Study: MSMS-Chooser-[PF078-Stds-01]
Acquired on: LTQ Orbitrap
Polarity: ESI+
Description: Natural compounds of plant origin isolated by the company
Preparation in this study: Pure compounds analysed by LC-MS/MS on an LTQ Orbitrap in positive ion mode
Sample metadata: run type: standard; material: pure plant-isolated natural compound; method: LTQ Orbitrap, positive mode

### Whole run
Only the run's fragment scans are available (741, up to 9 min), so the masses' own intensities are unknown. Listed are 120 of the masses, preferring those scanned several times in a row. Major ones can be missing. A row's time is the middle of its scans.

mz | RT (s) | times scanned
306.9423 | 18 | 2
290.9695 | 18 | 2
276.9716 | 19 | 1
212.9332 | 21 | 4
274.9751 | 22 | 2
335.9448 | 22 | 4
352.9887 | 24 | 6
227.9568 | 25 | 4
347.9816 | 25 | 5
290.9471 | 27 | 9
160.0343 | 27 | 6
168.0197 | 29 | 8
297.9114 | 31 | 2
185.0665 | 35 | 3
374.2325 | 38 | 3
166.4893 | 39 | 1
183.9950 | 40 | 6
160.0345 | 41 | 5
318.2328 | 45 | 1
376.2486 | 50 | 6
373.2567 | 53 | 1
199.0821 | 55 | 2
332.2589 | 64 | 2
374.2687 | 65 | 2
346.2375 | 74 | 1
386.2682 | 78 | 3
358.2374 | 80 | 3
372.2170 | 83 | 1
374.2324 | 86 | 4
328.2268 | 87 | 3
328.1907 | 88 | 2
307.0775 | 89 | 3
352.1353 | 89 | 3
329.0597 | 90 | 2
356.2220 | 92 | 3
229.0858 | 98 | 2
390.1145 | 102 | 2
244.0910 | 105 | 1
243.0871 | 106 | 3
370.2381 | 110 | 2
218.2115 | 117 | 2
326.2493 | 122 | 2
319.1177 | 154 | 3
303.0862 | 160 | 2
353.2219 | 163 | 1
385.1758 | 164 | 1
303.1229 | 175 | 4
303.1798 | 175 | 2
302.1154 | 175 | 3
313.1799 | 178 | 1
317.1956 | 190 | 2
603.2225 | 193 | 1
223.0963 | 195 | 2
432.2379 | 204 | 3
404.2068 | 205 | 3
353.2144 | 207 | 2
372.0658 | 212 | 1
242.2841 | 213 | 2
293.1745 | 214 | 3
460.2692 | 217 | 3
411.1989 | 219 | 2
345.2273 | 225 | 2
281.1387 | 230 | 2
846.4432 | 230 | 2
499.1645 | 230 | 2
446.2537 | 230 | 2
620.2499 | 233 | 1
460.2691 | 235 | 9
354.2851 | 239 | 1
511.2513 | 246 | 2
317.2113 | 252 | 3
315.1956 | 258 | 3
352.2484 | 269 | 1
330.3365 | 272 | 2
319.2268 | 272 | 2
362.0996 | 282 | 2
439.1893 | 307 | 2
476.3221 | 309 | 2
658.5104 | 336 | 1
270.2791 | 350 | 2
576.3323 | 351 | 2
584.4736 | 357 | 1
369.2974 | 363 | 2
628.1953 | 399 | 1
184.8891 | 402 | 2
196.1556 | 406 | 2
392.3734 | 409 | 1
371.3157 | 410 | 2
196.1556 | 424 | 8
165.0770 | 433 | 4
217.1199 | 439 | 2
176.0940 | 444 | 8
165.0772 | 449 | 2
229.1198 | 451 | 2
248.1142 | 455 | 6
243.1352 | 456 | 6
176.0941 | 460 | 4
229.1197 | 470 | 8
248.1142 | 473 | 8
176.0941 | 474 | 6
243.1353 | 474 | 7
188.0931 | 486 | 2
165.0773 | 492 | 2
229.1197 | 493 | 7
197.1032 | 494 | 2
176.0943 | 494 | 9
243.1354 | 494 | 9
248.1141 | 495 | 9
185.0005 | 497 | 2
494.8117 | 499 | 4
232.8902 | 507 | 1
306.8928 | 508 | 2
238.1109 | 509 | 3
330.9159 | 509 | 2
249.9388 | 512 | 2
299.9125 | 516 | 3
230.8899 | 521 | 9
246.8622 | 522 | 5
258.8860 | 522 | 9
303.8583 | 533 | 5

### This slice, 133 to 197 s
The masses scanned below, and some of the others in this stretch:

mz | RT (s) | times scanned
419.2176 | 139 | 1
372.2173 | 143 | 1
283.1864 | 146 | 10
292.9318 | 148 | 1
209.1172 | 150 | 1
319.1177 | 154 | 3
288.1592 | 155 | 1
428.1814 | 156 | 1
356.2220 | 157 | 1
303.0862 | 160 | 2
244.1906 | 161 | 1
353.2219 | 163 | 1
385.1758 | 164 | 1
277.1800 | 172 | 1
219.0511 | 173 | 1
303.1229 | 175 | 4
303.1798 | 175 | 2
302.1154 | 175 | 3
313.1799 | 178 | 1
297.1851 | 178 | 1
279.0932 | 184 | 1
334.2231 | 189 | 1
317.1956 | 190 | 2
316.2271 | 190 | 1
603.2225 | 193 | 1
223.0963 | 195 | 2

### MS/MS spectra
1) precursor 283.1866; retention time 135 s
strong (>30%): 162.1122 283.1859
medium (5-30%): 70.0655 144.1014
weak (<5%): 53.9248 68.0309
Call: [M+H]+ of C11H26N2O6, probably Bis-tris propane, OCC(CO)(CO)NCCCNC(CO)(CO)CO.
Chance of each structure for C11H26N2O6 [M+H]+: 0.73 Bis-tris propane, OCC(CO)(CO)NCCCNC(CO)(CO)CO; 0.27 not listed
Fragment ions: 70.0655 C4H8N+; 144.1014 C7H14NO2+; 162.1122 C7H16NO3+ (piece *CCCNC(CO)(CO)CO); 283.1859 precursor

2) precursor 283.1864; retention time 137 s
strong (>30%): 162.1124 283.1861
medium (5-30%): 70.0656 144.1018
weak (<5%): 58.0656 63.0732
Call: [M+H]+ of C11H26N2O6, probably Bis-tris propane, OCC(CO)(CO)NCCCNC(CO)(CO)CO.
Chance of each structure for C11H26N2O6 [M+H]+: 0.73 Bis-tris propane, OCC(CO)(CO)NCCCNC(CO)(CO)CO; 0.27 not listed
Fragment ions: 58.0656 C3H8N+; 70.0656 C4H8N+; 144.1018 C7H14NO2+; 162.1124 C7H16NO3+ (piece *CCCNC(CO)(CO)CO); 283.1861 precursor

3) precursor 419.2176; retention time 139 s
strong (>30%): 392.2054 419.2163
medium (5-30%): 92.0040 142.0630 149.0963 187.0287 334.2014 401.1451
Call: Mass differences fit HCN to 392.2054. Tentative formulas, best first: C22H31N2O6+, score 0.24. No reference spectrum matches.

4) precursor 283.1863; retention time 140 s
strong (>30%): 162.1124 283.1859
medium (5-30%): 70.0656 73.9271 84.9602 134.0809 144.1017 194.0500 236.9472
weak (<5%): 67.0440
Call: [M+H]+ of C11H26N2O6, probably Bis-tris propane, OCC(CO)(CO)NCCCNC(CO)(CO)CO. Likely class: Organonitrogen compounds.
Chance of each structure for C11H26N2O6 [M+H]+: 0.71 Bis-tris propane, OCC(CO)(CO)NCCCNC(CO)(CO)CO; 0.29 not listed
Fragment ions: 70.0656 C4H8N+; 134.0809 C5H12NO3+ (piece *CNC(CO)(CO)CO); 144.1017 C7H14NO2+; 162.1124 C7H16NO3+ (piece *CCCNC(CO)(CO)CO); 283.1859 precursor

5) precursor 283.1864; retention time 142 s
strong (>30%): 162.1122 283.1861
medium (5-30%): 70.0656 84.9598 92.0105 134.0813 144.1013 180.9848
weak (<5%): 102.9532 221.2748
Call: [M+H]+ of C11H26N2O6, probably Bis-tris propane, OCC(CO)(CO)NCCCNC(CO)(CO)CO. Likely class: Organonitrogen compounds.
Chance of each structure for C11H26N2O6 [M+H]+: 0.71 Bis-tris propane, OCC(CO)(CO)NCCCNC(CO)(CO)CO; 0.29 not listed
Fragment ions: 70.0656 C4H8N+; 134.0813 C5H12NO3+ (piece *CNC(CO)(CO)CO); 144.1013 C7H14NO2+; 162.1122 C7H16NO3+ (piece *CCCNC(CO)(CO)CO); 283.1861 precursor

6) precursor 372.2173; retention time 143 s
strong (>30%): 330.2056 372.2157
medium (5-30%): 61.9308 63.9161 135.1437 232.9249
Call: Ion formula probably C22H30NO4+.
Fragment ions: 330.2056 C20H28NO3+ (C2H2O lost); 372.2157 precursor

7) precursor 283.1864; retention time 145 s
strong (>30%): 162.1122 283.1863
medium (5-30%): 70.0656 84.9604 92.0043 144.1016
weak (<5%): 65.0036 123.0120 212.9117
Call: [M+H]+ of C11H26N2O6, probably Bis-tris propane, OCC(CO)(CO)NCCCNC(CO)(CO)CO.
Chance of each structure for C11H26N2O6 [M+H]+: 0.72 Bis-tris propane, OCC(CO)(CO)NCCCNC(CO)(CO)CO; 0.28 not listed
Fragment ions: 70.0656 C4H8N+; 144.1016 C7H14NO2+; 162.1122 C7H16NO3+ (piece *CCCNC(CO)(CO)CO); 283.1863 precursor

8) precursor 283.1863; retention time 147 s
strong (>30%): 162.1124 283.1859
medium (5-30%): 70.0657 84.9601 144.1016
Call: [M+H]+ of C11H26N2O6, probably Bis-tris propane, OCC(CO)(CO)NCCCNC(CO)(CO)CO.
Chance of each structure for C11H26N2O6 [M+H]+: 0.73 Bis-tris propane, OCC(CO)(CO)NCCCNC(CO)(CO)CO; 0.27 not listed
Fragment ions: 70.0657 C4H8N+; 144.1016 C7H14NO2+; 162.1124 C7H16NO3+ (piece *CCCNC(CO)(CO)CO); 283.1859 precursor

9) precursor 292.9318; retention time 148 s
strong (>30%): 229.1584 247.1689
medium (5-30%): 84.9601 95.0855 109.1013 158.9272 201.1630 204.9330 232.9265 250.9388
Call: No confident formula. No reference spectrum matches.

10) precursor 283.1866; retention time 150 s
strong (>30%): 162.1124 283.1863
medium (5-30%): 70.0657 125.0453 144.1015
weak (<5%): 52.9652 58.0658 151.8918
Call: [M+H]+ of C11H26N2O6, probably Bis-tris propane, OCC(CO)(CO)NCCCNC(CO)(CO)CO.
Chance of each structure for C11H26N2O6 [M+H]+: 0.72 Bis-tris propane, OCC(CO)(CO)NCCCNC(CO)(CO)CO; 0.28 not listed
Fragment ions: 58.0658 C3H8N+; 70.0657 C4H8N+; 125.0453 C3H9O5+ (C8H18N2O lost); 144.1015 C7H14NO2+; 162.1124 C7H16NO3+ (piece *CCCNC(CO)(CO)CO); 283.1863 precursor

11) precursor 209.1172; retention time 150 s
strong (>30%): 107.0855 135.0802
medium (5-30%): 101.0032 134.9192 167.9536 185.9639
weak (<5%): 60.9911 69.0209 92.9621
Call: Composition C12H17O3+; not identified further.
Chance of each structure for C12H16O3 [M+H]+: 0.11 3-(4-hydroxy-2,6-dimethylphenyl)-2-methylpropanoic acid, Cc1cc(O)cc(C)c1CC(C)C(=O)O; 0.89 not listed
Fragment ions: 107.0855 C8H11+ (C4H6O3 lost); 135.0802 C9H11O+ (C3H6O2 lost)

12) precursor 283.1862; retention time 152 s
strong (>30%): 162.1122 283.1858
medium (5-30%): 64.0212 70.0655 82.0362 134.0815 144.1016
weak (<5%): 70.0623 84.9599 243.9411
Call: Ion C11H27N2O6+, likely [M+H]+ of C11H26N2O6; structure open.
Chance of each structure for C11H26N2O6 [M+H]+: 0.30 Bis-tris propane, OCC(CO)(CO)NCCCNC(CO)(CO)CO; 0.04 OCC(O)C(O)CNCCCNCC(O)C(O)CO (in silico); 0.04 CCC(N(CO)C(CO)CO)N(CO)C(CO)CO; 0.62 not listed
Fragment ions: 70.0655 C4H8N+; 134.0815 C5H12NO3+ (C6H15NO3 lost); 144.1016 C7H14NO2+; 162.1122 C7H16NO3+ (C4H11NO3 lost); 283.1858 precursor

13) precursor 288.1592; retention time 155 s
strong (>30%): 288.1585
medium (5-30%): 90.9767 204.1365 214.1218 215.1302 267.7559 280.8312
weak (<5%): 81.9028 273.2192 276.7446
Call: Ion formula probably C17H22NO3+.

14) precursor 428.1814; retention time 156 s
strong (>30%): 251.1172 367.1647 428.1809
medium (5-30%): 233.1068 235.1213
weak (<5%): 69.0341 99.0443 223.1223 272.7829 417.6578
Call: Tentative formulas, best first: C22H26N3O6+, score 0.63. Top candidate: [M+H]+ of C22H25N3O6. Assuming C22H26N3O6+: peaks explained: 367.1647 C21H23N2O4+, 251.1172 C16H15N2O+, 235.1213 C16H15N2+, 233.1068 C16H13N2+, 223.1223 C15H15N2+. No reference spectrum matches.

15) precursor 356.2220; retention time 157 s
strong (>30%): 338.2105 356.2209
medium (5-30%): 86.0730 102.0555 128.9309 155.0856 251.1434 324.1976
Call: Composition C22H30NO3+; not identified further.
Fragment ions: 102.0555 C4H8NO2+; 155.0856 C12H11+; 251.1434 C18H19O+ (C4H11NO2 lost); 324.1976 C21H26NO2+ (CH4O lost); 338.2105 C22H28NO2+ (H2O lost); 356.2209 precursor

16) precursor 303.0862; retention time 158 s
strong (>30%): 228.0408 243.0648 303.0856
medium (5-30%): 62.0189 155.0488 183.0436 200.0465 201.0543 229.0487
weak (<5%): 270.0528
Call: Ion C16H15O6+, likely [M+H]+ of C16H14O6; structure open.
Fragment ions: 155.0488 C11H7O+ (C5H8O5 lost); 183.0436 C12H7O2+ (C4H8O4 lost); 200.0465 C12H8O3+•; 201.0543 C12H9O3+ (C4H6O3 lost); 228.0408 C13H8O4+•; 229.0487 C13H9O4+ (C3H6O2 lost); 243.0648 C14H11O4+ (C2H4O2 lost); 303.0856 precursor

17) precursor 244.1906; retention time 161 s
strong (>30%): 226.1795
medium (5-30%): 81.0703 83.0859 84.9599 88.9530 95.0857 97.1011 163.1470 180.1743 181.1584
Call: Ion C13H26NO3+, likely [M+H]+ of C13H25NO3; structure open. Likely class: Fatty Acyls.
Chance of each structure for C13H25NO3 [M+H]+: 0.21 13-amino-13-oxotridecanoic acid, NC(=O)CCCCCCCCCCCC(=O)O (in silico); 0.79 not listed
Fragment ions: 81.0703 C6H9+ (C7H17NO3 lost); 83.0859 C6H11+ (C7H15NO3 lost); 95.0857 C7H11+ (C6H15NO3 lost); 97.1011 C7H13+ (C6H13NO3 lost); 163.1470 C12H19+; 180.1743 C12H22N+ (CH2O2 + H2O lost); 181.1584 C12H21O+ (CH5NO2 lost); 226.1795 C13H24NO2+ (H2O lost)

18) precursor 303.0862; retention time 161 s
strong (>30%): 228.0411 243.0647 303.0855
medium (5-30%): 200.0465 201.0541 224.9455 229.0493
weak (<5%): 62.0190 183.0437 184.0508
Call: Ion C16H15O6+, likely [M+H]+ of C16H14O6; structure open.
Fragment ions: 183.0437 C12H7O2+ (C4H8O4 lost); 201.0541 C12H9O3+ (C4H6O3 lost); 228.0411 C13H8O4+•; 229.0493 C13H9O4+ (C3H6O2 lost); 243.0647 C14H11O4+ (C2H4O2 lost); 303.0855 precursor

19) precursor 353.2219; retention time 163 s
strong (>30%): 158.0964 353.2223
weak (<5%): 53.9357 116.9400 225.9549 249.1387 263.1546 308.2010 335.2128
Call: Ion formula probably C22H29N2O2+.
Fragment ions: 158.0964 C11H12N+ (C11H17NO2 lost); 249.1387 C17H17N2+ (C5H12O2 lost); 263.1546 C18H19N2+ (C4H10O2 lost); 308.2010 C21H26NO+ (CH3NO lost); 335.2128 C22H27N2O+ (H2O lost); 353.2223 precursor

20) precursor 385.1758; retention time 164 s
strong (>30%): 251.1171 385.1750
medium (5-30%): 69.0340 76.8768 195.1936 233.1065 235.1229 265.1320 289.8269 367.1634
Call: Ion formula probably C21H25N2O5+.
Fragment ions: 69.0340 C4H5O+; 233.1065 C16H13N2+ (C5H12O5 lost); 235.1229 C16H15N2+ (C5H10O5 lost); 251.1171 C16H15N2O+ (C5H10O4 lost); 265.1320 C17H17N2O+ (C4H8O4 lost); 367.1634 C21H23N2O4+ (H2O lost); 385.1750 precursor

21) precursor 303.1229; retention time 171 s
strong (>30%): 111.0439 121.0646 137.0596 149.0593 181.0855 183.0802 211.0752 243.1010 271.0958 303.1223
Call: Ion C17H19O5+, likely [M+H]+ of C17H18O5; structure open.
Fragment ions: 111.0439 C6H7O2+ (C11H12O3 lost); 121.0646 C8H9O+ (C9H10O4 lost); 137.0596 C8H9O2+ (C9H10O3 lost); 149.0593 C9H9O2+ (C8H10O3 lost); 181.0855 C10H13O3+ (C7H6O2 lost); 183.0802 C13H11O+ (C4H8O4 lost); 211.0752 C14H11O2+ (C3H8O3 lost); 243.1010 C15H15O3+ (C2H4O2 lost); 271.0958 C16H15O4+ (CH4O lost); 303.1223 precursor

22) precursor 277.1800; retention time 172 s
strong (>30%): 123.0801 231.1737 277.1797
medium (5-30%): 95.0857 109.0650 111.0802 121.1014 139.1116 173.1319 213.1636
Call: Composition C17H25O3+; not identified further.
Fragment ions: 95.0857 C7H11+ (C10H14O3 lost); 109.0650 C7H9O+ (C10H16O2 lost); 111.0802 C7H11O+ (C10H14O2 lost); 121.1014 C9H13+ (C8H12O3 lost); 123.0801 C8H11O+ (C9H14O2 lost); 139.1116 C9H15O+ (C8H10O2 lost); 173.1319 C13H17+ (C4H8O3 lost); 213.1636 C16H21+ (CH2O2 + H2O lost); 231.1737 C16H23O+ (CH2O2 lost); 277.1797 precursor

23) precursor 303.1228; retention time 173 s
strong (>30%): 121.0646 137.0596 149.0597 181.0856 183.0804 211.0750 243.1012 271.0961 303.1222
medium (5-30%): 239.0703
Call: Ion C17H19O5+, likely [M+H]+ of C17H18O5; structure open.
Fragment ions: 121.0646 C8H9O+ (C9H10O4 lost); 137.0596 C8H9O2+ (C9H10O3 lost); 149.0597 C9H9O2+ (C8H10O3 lost); 181.0856 C10H13O3+ (C7H6O2 lost); 183.0804 C13H11O+ (C4H8O4 lost); 211.0750 C14H11O2+ (C3H8O3 lost); 239.0703 C15H11O3+; 243.1012 C15H15O3+ (C2H4O2 lost); 271.0961 C16H15O4+ (CH4O lost); 303.1222 precursor

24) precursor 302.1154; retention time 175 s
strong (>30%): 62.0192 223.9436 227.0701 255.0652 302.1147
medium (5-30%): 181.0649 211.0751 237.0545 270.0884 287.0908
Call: Probably not a sample metabolite as such: calcium adduct ion, CaC10H27O5Cl+.

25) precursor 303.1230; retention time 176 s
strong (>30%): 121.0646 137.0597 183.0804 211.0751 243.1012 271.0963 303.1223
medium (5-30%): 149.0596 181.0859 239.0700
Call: Ion C17H19O5+, likely [M+H]+ of C17H18O5; structure open.
Fragment ions: 121.0646 C8H9O+ (C9H10O4 lost); 137.0597 C8H9O2+ (C9H10O3 lost); 149.0596 C9H9O2+ (C8H10O3 lost); 181.0859 C10H13O3+ (C7H6O2 lost); 183.0804 C13H11O+ (C4H8O4 lost); 211.0751 C14H11O2+ (C3H8O3 lost); 239.0700 C15H11O3+; 243.1012 C15H15O3+ (C2H4O2 lost); 271.0963 C16H15O4+ (CH4O lost); 303.1223 precursor

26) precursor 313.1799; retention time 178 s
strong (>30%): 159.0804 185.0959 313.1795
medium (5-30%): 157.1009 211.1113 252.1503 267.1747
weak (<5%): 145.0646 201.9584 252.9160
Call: Composition C20H25O3+; not identified further.
Fragment ions: 145.0646 C10H9O+ (C10H16O2 lost); 157.1009 C12H13+ (C8H12O3 lost); 159.0804 C11H11O+ (C9H14O2 lost); 185.0959 C13H13O+ (C7H12O2 lost); 211.1113 C15H15O+ (C5H10O2 lost); 267.1747 C19H23O+ (CH2O2 lost); 313.1795 precursor

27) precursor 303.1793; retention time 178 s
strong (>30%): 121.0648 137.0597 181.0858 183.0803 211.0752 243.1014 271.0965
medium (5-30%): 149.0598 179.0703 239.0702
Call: Probably not a sample metabolite as such: calcium adduct ion, CaC10H30N3O3Na+.

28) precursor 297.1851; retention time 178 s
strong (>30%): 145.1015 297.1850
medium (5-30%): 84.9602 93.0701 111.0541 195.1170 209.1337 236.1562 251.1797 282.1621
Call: Composition C20H25O2+; not identified further. Likely class: Prenol lipids.
Fragment ions: 93.0701 C7H9+; 145.1015 C11H13+ (C9H12O2 lost); 195.1170 C15H15+ (C5H10O2 lost); 209.1337 C16H17+ (C4H8O2 lost); 236.1562 C18H20+•; 251.1797 C19H23+ (CH2O2 lost); 282.1621 C19H22O2+•; 297.1850 precursor

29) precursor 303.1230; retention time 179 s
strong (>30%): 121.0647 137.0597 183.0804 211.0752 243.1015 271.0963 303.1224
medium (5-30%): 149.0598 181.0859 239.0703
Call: Ion C17H19O5+, likely [M+H]+ of C17H18O5; structure open.
Fragment ions: 121.0647 C8H9O+ (C9H10O4 lost); 137.0597 C8H9O2+ (C9H10O3 lost); 149.0598 C9H9O2+ (C8H10O3 lost); 181.0859 C10H13O3+ (C7H6O2 lost); 183.0804 C13H11O+ (C4H8O4 lost); 211.0752 C14H11O2+ (C3H8O3 lost); 239.0703 C15H11O3+; 243.1015 C15H15O3+ (C2H4O2 lost); 271.0963 C16H15O4+ (CH4O lost); 303.1224 precursor

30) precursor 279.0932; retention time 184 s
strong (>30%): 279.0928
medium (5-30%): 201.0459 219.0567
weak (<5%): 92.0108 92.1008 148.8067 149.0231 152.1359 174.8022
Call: Ion formula probably C18H16OP+.

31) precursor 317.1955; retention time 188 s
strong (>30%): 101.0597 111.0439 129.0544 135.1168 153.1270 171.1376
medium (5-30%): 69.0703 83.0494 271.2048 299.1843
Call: Composition C16H29O6+; not identified further.
Fragment ions: 69.0703 C5H9+; 83.0494 C5H7O+; 101.0597 C5H9O2+; 111.0439 C6H7O2+; 129.0544 C6H9O3+ (C10H20O3 lost); 135.1168 C10H15+ (C6H14O6 lost); 153.1270 C10H17O+ (C6H12O5 lost); 171.1376 C10H19O2+ (C6H10O4 lost); 299.1843 C16H27O5+ (H2O lost)

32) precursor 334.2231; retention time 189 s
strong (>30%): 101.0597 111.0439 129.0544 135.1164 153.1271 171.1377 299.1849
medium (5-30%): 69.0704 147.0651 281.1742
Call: Ion C16H32NO6+, likely [M+NH4]+ of C16H28O6; structure open.
Chance of each structure for C16H28O6 [M+NH4]+: 0.17 O=C(O)CCCCCCCCCOC(=O)CCCCC(=O)O (in silico); 0.83 not listed
Fragment ions: 69.0704 C5H9+; 101.0597 C5H9O2+; 111.0439 C6H7O2+; 129.0544 C6H9O3+; 135.1164 C10H15+; 147.0651 C6H11O4+ (C10H21NO2 lost); 153.1271 C10H17O+ (C6H15NO5 lost); 171.1377 C10H19O2+ (C6H13NO4 lost); 281.1742 C16H25O4+ (2 H2O + NH3 lost); 299.1849 C16H27O5+ (H2O + NH3 lost)

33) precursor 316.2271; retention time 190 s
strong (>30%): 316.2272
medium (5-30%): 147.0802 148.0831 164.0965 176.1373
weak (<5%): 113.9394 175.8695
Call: Ion formula probably C20H30NO2+.

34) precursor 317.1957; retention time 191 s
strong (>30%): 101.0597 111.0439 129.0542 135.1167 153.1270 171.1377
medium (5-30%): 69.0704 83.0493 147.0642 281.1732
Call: Appears at about the same time as scan 32, and the two masses fit one molecule, C16H28O6, as [M+NH4]+ there and [M+H]+ here. So this ion is probably C16H29O6+.
Fragment ions: 69.0704 C5H9+; 83.0493 C5H7O+; 101.0597 C5H9O2+; 129.0542 C6H9O3+ (C10H20O3 lost); 135.1167 C10H15+ (C6H14O6 lost); 147.0642 C6H11O4+ (C10H18O2 lost); 153.1270 C10H17O+ (C6H12O5 lost); 281.1732 C16H25O4+ (2 H2O lost)

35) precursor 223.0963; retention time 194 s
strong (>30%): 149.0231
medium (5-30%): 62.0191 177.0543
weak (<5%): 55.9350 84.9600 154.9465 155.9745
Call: [M+H]+ of C12H14O4: Diethyl phthalate, CCOC(=O)c1ccccc1C(=O)OCC.
Chance of each structure for C12H14O4 [M+H]+: 0.90 Diethyl phthalate, CCOC(=O)c1ccccc1C(=O)OCC; 0.05 3,3-diethoxy-2-benzofuran-1-one, CCOC1(OCC)OC(=O)c2ccccc21; 0.05 not listed
Fragment ions: 149.0231 C8H5O3+ (C4H10O lost); 177.0543 C10H9O3+ (C2H6O lost)

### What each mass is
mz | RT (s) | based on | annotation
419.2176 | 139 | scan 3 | not assigned
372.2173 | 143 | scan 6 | tentatively C22H30NO4+
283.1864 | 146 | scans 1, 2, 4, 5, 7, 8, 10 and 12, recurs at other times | likely Bis-tris propane, C11H26N2O6 [M+H]+, usually a lab contaminant (perhaps background, or a peak's tail)
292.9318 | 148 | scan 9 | not assigned
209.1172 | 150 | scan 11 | C12H17O3+
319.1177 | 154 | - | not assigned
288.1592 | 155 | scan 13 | tentatively C17H22NO3+
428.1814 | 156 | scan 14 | not assigned
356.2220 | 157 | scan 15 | C22H30NO3+
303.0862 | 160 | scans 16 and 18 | probably C16H14O6 [M+H]+
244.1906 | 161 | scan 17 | probably C13H25NO3 [M+H]+
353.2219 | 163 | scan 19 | tentatively C22H29N2O2+
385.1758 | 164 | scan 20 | tentatively C21H25N2O5+
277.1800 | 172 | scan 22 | C17H25O3+
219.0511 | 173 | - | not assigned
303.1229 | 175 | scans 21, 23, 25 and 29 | probably C17H18O5 [M+H]+
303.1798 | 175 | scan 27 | probably a calcium adduct ion
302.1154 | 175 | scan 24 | probably a calcium adduct ion
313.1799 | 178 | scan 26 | C20H25O3+
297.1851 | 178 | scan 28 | C20H25O2+
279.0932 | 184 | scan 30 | tentatively C18H16OP+
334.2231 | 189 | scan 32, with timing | probably [M+NH4]+ of the molecule that gives 317.1956 (C16H28O6)
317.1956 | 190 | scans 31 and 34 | probably C16H28O6 [M+H]+
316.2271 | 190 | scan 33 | tentatively C20H30NO2+
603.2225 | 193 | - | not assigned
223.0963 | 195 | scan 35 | Diethyl phthalate, C12H14O4 [M+H]+, usually a lab contaminant

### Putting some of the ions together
- At 190 s, 2 masses probably come from one molecule, C16H28O6: 317.1956 [M+H]+ and 334.2231 [M+NH4]+.